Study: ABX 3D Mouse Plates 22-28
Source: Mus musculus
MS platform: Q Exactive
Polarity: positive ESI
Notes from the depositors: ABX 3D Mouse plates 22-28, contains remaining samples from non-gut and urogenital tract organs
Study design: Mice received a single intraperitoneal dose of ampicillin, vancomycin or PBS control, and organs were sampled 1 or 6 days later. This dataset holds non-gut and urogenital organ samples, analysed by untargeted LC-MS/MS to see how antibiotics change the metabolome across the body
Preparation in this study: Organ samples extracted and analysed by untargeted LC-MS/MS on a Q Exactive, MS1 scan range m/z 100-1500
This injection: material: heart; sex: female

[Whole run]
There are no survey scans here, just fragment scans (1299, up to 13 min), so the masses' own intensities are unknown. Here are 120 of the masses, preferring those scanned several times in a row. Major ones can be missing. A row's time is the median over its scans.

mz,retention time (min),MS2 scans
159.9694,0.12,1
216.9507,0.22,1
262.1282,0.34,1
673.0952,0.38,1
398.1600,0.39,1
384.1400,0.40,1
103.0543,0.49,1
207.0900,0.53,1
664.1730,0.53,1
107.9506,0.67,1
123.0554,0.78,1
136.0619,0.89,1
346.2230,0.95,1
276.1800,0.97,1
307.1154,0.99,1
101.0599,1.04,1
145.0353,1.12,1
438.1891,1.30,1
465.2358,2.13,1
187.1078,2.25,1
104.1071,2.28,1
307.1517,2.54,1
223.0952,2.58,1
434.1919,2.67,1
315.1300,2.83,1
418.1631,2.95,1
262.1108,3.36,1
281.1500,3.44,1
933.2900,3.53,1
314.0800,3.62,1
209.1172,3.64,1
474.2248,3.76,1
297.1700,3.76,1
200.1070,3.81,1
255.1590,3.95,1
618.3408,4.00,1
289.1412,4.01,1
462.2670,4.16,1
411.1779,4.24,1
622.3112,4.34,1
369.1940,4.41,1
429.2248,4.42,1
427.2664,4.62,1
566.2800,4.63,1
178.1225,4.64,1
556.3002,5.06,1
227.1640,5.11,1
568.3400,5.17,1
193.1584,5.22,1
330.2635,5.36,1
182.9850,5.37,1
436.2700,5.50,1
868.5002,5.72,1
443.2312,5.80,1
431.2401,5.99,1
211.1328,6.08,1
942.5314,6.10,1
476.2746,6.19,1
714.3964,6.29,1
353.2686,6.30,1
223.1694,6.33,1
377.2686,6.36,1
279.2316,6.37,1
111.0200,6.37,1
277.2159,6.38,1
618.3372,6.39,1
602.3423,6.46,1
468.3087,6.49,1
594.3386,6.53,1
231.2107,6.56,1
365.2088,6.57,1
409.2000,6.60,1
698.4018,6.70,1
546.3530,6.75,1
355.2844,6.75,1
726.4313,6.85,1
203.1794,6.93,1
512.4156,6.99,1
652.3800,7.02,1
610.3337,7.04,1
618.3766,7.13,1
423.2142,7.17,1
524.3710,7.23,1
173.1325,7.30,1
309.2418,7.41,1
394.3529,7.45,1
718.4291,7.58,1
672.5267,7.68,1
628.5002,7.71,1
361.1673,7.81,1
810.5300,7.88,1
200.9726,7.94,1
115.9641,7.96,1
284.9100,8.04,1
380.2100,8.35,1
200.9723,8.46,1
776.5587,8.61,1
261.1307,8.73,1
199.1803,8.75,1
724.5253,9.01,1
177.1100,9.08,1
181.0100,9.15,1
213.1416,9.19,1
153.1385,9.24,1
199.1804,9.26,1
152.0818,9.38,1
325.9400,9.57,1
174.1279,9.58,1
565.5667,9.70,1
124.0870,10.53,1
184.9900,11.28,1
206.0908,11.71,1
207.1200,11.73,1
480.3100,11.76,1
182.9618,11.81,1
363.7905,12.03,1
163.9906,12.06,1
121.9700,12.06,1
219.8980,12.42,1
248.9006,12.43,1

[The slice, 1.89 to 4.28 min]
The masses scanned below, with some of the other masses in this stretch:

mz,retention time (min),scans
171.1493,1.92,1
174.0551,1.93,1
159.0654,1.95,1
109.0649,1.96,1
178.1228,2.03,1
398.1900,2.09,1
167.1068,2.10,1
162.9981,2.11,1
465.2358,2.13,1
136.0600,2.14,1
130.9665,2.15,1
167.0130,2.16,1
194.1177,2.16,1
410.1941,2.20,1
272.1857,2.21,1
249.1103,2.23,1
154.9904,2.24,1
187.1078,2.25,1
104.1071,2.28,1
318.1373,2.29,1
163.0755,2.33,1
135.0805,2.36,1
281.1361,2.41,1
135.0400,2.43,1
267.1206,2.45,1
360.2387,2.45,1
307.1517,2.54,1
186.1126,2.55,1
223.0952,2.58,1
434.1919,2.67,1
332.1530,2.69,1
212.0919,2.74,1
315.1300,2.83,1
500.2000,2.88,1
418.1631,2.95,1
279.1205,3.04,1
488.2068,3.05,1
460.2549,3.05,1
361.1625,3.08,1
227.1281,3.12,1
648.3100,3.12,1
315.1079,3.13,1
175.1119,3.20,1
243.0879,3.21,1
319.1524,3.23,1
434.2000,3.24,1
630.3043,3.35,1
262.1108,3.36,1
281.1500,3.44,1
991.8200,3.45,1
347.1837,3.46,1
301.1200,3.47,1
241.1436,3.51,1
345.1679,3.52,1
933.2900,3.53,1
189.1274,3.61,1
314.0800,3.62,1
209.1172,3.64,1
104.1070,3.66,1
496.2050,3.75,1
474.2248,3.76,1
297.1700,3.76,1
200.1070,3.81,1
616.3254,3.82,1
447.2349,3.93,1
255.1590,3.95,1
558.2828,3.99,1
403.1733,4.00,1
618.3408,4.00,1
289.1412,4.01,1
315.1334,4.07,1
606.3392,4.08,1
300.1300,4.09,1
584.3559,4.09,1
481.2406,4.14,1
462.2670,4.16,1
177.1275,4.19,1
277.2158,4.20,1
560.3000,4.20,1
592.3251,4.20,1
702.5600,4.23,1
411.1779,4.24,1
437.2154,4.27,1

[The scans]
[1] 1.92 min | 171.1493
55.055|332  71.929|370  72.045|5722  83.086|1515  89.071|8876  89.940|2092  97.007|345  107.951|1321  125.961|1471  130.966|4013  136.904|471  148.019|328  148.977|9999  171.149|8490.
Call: Best ion formula, uncertain: C9H19N2O+.

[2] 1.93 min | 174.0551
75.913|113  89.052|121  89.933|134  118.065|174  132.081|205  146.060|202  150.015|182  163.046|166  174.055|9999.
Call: Best ion formula, uncertain: C10H8NO2+.

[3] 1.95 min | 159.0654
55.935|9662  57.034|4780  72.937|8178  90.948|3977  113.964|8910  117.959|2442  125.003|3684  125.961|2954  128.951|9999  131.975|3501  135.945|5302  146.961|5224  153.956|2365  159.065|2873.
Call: Best ion formula, uncertain: C7H11O4+. This scan alone may not settle the call. Some main peaks are unassigned, so the spectrum may be mixed.

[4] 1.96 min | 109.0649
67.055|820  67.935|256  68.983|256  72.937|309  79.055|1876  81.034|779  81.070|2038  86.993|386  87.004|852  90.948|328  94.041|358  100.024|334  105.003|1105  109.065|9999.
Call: C7H9O+; most likely C7H8O as [M+H]+. No structure assigned. Estimated probability 0.82.
Peak formulas, by exact mass:
- 67.055 C5H7+ (C2H2O lost)
- 79.055 C6H7+ (CH2O lost)
- 81.034 C5H5O+ (C2H4 lost)
- 81.070 C6H9+ (CO lost)
- 94.041 C6H6O+•
- 109.065 C7H9O+ precursor

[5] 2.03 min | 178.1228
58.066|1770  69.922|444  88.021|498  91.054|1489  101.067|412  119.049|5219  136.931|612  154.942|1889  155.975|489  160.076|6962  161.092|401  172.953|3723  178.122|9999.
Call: Composition C11H16NO+; not identified further. This scan alone may not settle the call.

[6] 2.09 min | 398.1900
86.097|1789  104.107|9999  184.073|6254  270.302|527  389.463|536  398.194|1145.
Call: Low-mass fragments fit 104.107 C5H14NO+, 86.097 C5H12N+. Possible markers: 104.107 (choline). Ranked ion formulas (unconfirmed): C16H29N3NaO7+ 0.18.

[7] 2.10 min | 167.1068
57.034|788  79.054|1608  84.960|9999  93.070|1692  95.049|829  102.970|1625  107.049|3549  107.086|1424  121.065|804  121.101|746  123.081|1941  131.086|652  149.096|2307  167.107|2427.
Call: Composition C10H15O2+; not identified further. Estimated probability 1.00.
Chance of each structure for C10H14O2 [M+H]+:
- Idramantone, O=C1C2CC3CC1CC(O)(C3)C2 (0.22)
- something else (0.78)
Peak formulas, by exact mass:
- 57.034 C3H5O+
- 79.054 C6H7+ (C4H8O2 lost)
- 93.070 C7H9+ (C3H6O2 lost)
- 95.049 C6H7O+ (C4H8O lost)
- 107.049 C7H7O+ (C3H8O lost)
- 107.086 C8H11+ (C2H4O2 lost)
- 121.065 C8H9O+ (C2H6O lost)
- 121.101 C9H13+ (CH2O2 lost)
- 123.081 C8H11O+ (C2H4O lost)
- 131.086 C10H11+ (2 H2O lost)
- 149.096 C10H13O+ (H2O lost)
- 167.107 C10H15O2+ precursor

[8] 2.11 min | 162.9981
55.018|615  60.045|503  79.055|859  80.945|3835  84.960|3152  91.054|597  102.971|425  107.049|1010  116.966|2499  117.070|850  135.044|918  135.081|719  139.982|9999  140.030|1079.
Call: Likely inorganic or metal-containing ion. Estimated probability 0.80.

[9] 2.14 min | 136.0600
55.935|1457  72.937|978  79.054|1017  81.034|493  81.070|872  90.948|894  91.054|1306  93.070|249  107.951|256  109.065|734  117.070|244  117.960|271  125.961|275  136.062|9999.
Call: No annotation.

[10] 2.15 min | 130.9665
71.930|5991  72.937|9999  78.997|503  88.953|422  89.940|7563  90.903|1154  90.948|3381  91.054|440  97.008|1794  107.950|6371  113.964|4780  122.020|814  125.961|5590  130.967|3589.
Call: Likely iron adduct ion: FeC2H5NO2+. Estimated probability 0.97.

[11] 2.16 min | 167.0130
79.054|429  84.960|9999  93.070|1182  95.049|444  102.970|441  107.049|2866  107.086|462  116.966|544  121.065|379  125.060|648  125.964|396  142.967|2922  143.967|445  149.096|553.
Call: Likely inorganic or metal-containing ion. This scan alone may not settle the call. Estimated probability 0.78.

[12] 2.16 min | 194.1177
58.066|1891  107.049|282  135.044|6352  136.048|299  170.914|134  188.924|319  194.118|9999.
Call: [M]+ of C11H16NO2; best candidate, uncertain: (4-carboxyphenyl)methyl-trimethylazanium, C[N+](C)(C)Cc1ccc(C(=O)O)cc1. Estimated probability 0.58.
Chance of each structure for C11H16NO2 [M]+:
- (4-carboxyphenyl)methyl-trimethylazanium, C[N+](C)(C)Cc1ccc(C(=O)O)cc1 (0.58)
- (3-carboxyphenyl)methyl-trimethylazanium, C[N+](C)(C)Cc1cccc(C(=O)O)c1 (0.06)
- something else (0.36)
Peak formulas, by exact mass:
- 58.066 C3H8N+
- 107.049 C7H7O+ (C4H9NO lost)
- 135.044 C8H7O2+ (C3H9N lost)
- 194.118 C11H16NO2+ precursor

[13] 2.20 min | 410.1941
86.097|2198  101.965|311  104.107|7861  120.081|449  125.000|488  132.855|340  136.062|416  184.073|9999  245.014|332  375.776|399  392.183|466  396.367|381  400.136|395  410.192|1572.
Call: A weak lead: LPC 9:1;O2, C17H34NO9P, [M+H-H2O]+. Estimated probability 0.56.
Peak formulas, by exact mass:
- 86.097 C5H12N+
- 104.107 C5H14NO+
- 120.081 C8H10N+
- 125.000 C2H6O4P+
- 184.073 C5H15NO4P+
- 392.183 C17H31NO7P+ (H2O lost)
- 410.192 C17H33NO8P+ precursor

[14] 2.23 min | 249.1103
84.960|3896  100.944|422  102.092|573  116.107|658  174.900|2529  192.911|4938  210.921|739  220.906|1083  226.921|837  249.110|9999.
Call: Likely inorganic or metal-containing ion. Estimated probability 0.80.

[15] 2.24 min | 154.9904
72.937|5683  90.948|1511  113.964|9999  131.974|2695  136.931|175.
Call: Likely inorganic or metal-containing ion. Estimated probability 0.80.

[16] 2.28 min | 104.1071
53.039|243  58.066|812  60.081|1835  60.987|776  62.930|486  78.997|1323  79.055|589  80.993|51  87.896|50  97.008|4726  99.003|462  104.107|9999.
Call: Composition C5H14NO+; not identified further.

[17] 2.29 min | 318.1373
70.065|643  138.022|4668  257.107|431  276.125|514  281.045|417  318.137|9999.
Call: Ranked ion formulas (unconfirmed): C14H24NO5S+ 0.51. The first would be C14H23NO5S as [M+H]+. Assuming C14H24NO5S+: fragments: 276.125 C12H22NO4S+, 138.022 C3H8NO3S+, 70.065 C4H8N+.

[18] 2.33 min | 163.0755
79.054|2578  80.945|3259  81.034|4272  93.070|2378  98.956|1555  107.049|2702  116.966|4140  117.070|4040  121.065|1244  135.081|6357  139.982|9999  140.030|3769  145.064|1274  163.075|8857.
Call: Composition C10H11O2+; not identified further. Estimated probability 0.93.
Peak formulas, by exact mass:
- 79.054 C6H7+ (C4H4O2 lost)
- 81.034 C5H5O+ (C5H6O lost)
- 93.070 C7H9+ (C3H2O2 lost)
- 107.049 C7H7O+ (C3H4O lost)
- 117.070 C9H9+ (CH2O2 lost)
- 121.065 C8H9O+ (C2H2O lost)
- 135.081 C9H11O+ (CO lost)
- 145.064 C10H9O+ (H2O lost)
- 163.075 C10H11O2+ precursor

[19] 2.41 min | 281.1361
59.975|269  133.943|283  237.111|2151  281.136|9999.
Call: Best ion formula, uncertain: C13H22NaO5+. This scan alone may not settle the call. Estimated probability 0.88.
Peak formulas, by exact mass:
- 237.111 C11H18NaO4+ (C2H4O lost)
- 281.136 C13H22NaO5+ precursor

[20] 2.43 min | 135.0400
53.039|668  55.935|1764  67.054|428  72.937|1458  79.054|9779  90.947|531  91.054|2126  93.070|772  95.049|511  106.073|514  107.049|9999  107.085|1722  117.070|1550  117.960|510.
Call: Low-mass fragments fit 95.049 C6H7O+, 79.054 C6H7+.

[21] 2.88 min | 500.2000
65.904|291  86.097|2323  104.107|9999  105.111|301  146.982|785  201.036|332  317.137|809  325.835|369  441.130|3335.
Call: Low-mass fragments fit 104.107 C5H14NO+, 86.097 C5H12N+. Possible markers: 104.107 (choline), 86.097 (leucine or isoleucine immonium).

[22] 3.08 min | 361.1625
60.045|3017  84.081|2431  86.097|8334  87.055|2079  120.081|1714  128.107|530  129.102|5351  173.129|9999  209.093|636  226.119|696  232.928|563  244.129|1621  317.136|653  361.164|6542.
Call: Low-mass fragments fit 173.129 C8H17N2O2+, 129.102 C6H13N2O+, 128.107 C7H14NO+, 120.081 C8H10N+, 87.055 C3H7N2O+, 86.097 C5H12N+, 84.081 C5H10N+, 60.045 C2H6NO+. Possible markers: 120.081 (phenylalanine immonium), 86.097 (leucine or isoleucine immonium), 84.081 (lysine or pipecolate immonium). Ranked ion formulas (unconfirmed): C16H21N6O4+ 0.09.

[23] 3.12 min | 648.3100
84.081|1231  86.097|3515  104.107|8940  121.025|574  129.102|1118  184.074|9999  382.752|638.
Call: Best ion formula, uncertain: C28H52NNaO12P+. This ion alone may not settle the call. Estimated probability 0.81.
Peak formulas, by exact mass:
- 84.081 C5H10N+
- 86.097 C5H12N+
- 104.107 C5H14NO+

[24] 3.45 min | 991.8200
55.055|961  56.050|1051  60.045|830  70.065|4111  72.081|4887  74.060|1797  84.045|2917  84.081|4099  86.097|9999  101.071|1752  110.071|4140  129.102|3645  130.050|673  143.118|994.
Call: Low-mass fragments fit 143.118 C7H15N2O+, 130.050 C5H8NO3+, 129.102 C6H13N2O+, 110.071 C5H8N3+, 101.071 C4H9N2O+, 86.097 C5H12N+, 84.081 C5H10N+, 84.045 C4H6NO+, 74.060 C3H8NO+, 72.081 C4H10N+, 70.065 C4H8N+, 60.045 C2H6NO+, 56.050 C3H6N+, 55.055 C4H7+. Possible markers: 110.071 (histidine immonium), 86.097 (leucine or isoleucine immonium), 84.081 (lysine or pipecolate immonium).

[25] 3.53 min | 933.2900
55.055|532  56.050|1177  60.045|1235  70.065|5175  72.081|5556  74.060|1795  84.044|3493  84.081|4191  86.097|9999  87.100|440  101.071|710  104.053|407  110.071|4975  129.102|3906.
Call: Low-mass fragments fit 110.071 C5H8N3+, 101.071 C4H9N2O+, 86.097 C5H12N+, 84.081 C5H10N+, 84.044 C4H6NO+, 74.060 C3H8NO+, 72.081 C4H10N+, 70.065 C4H8N+, 60.045 C2H6NO+, 56.050 C3H6N+, 55.055 C4H7+. Possible markers: 110.071 (histidine immonium), 86.097 (leucine or isoleucine immonium), 84.081 (lysine or pipecolate immonium).

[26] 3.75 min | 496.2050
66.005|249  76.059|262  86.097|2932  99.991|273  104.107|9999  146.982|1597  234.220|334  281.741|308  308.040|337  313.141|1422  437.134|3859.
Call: Best ion formula, uncertain: C22H36NNaO8P+. Estimated probability 0.56. Likely class: Glycerophospholipids.
Chance of each structure:
- CCC=CC=CC(=O)OCC(COP(=O)(O)OCC[N+](C)(C)C)OC(=O)C=CC=CCC as [M+Na]+ (0.09)
- CC(C)=CCc1cc(CCC(=O)OCC(O)COP(=O)([O-])OCC[N+](C)(C)C)ccc1O as [M+Na]+ (in silico) (0.03)
- something else (0.88)
Peak formulas, by exact mass:
- 86.097 C5H12N+
- 104.107 C5H14NO+
- 146.982 C2H5NaO4P+
- 437.134 C19H27NaO8P+ (C3H9N lost)

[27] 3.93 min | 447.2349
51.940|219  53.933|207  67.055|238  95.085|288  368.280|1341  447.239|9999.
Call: Low-mass fragments fit 95.085 C7H11+, 67.055 C5H7+.

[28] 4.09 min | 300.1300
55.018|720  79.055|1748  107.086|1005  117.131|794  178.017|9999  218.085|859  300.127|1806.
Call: Low-mass fragments fit 79.055 C6H7+, 55.018 C3H3O+.

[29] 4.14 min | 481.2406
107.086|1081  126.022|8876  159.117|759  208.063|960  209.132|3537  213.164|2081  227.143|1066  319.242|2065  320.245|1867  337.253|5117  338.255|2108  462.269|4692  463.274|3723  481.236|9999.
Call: Low-mass fragments fit 159.117 C12H15+, 107.086 C8H11+.

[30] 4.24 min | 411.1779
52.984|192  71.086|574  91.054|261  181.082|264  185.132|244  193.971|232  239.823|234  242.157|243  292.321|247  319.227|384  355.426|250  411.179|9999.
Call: Best ion formula, uncertain: C22H28NaO6+. This scan alone may not settle the call.

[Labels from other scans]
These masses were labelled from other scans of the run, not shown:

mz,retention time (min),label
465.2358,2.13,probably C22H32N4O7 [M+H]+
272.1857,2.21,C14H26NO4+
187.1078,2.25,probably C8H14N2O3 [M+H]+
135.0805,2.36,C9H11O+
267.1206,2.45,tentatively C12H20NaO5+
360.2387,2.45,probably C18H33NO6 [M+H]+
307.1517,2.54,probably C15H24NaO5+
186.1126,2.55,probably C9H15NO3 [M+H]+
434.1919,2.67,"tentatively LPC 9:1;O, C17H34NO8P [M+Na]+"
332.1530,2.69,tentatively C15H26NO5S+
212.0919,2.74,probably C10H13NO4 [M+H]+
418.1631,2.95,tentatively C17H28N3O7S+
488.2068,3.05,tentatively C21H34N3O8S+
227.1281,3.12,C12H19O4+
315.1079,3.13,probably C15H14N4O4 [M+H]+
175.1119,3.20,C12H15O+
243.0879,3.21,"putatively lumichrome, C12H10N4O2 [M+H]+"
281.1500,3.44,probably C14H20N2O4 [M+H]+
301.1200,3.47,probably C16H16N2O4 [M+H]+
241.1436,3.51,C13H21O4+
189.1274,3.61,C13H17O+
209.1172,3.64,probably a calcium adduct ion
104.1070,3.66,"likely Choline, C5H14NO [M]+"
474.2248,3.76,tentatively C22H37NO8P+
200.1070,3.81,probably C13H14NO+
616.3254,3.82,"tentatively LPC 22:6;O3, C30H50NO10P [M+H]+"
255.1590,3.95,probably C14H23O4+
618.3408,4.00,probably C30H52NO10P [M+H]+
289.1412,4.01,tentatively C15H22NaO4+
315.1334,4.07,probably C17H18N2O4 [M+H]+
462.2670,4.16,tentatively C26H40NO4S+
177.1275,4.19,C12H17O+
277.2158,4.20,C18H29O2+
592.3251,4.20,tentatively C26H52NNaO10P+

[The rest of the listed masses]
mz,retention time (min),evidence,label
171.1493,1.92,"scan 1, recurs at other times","tentatively C9H19N2O+ (perhaps background, or a peak's tail)"
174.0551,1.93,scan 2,tentatively C10H8NO2+
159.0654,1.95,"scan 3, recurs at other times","tentatively C7H11O4+ (the spectrum may be mixed) (perhaps background, or a peak's tail)"
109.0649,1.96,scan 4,probably C7H8O [M+H]+
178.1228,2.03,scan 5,probably C11H16NO+
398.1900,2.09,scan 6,unassigned
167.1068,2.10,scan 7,C10H15O2+
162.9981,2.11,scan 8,probably an inorganic or metal-containing ion
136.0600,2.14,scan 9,unassigned
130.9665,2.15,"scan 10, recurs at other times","probably an iron adduct ion (perhaps background, or a peak's tail)"
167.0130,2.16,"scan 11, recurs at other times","probably an inorganic or metal-containing ion (perhaps background, or a peak's tail)"
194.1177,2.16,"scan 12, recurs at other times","tentatively (4-carboxyphenyl)methyl-trimethylazanium, C11H16NO2 [M]+, usually a lab contaminant (perhaps background, or a peak's tail)"
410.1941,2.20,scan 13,"tentatively LPC 9:1;O2, C17H34NO9P [M+H-H2O]+"
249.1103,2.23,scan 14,probably an inorganic or metal-containing ion
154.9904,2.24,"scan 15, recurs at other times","probably an inorganic or metal-containing ion (perhaps background, or a peak's tail)"
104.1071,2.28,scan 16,probably C5H14NO+
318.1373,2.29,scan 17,unassigned
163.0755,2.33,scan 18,C10H11O2+
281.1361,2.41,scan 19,tentatively C13H22NaO5+
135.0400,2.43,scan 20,unassigned
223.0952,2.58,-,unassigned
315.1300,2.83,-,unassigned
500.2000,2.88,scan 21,unassigned
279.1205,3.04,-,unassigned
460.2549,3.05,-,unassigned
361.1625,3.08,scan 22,unassigned
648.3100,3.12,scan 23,tentatively C28H52NNaO12P+
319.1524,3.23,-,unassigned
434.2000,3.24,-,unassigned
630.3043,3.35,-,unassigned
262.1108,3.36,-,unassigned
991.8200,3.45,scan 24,unassigned
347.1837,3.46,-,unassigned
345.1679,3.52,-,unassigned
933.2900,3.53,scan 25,unassigned
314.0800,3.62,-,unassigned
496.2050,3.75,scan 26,tentatively C22H36NNaO8P+
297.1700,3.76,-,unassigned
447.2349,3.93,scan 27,unassigned
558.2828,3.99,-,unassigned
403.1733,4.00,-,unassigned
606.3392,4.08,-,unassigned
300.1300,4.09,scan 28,unassigned
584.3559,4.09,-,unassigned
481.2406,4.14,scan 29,unassigned
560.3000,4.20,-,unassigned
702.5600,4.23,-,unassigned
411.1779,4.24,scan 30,tentatively C22H28NaO6+
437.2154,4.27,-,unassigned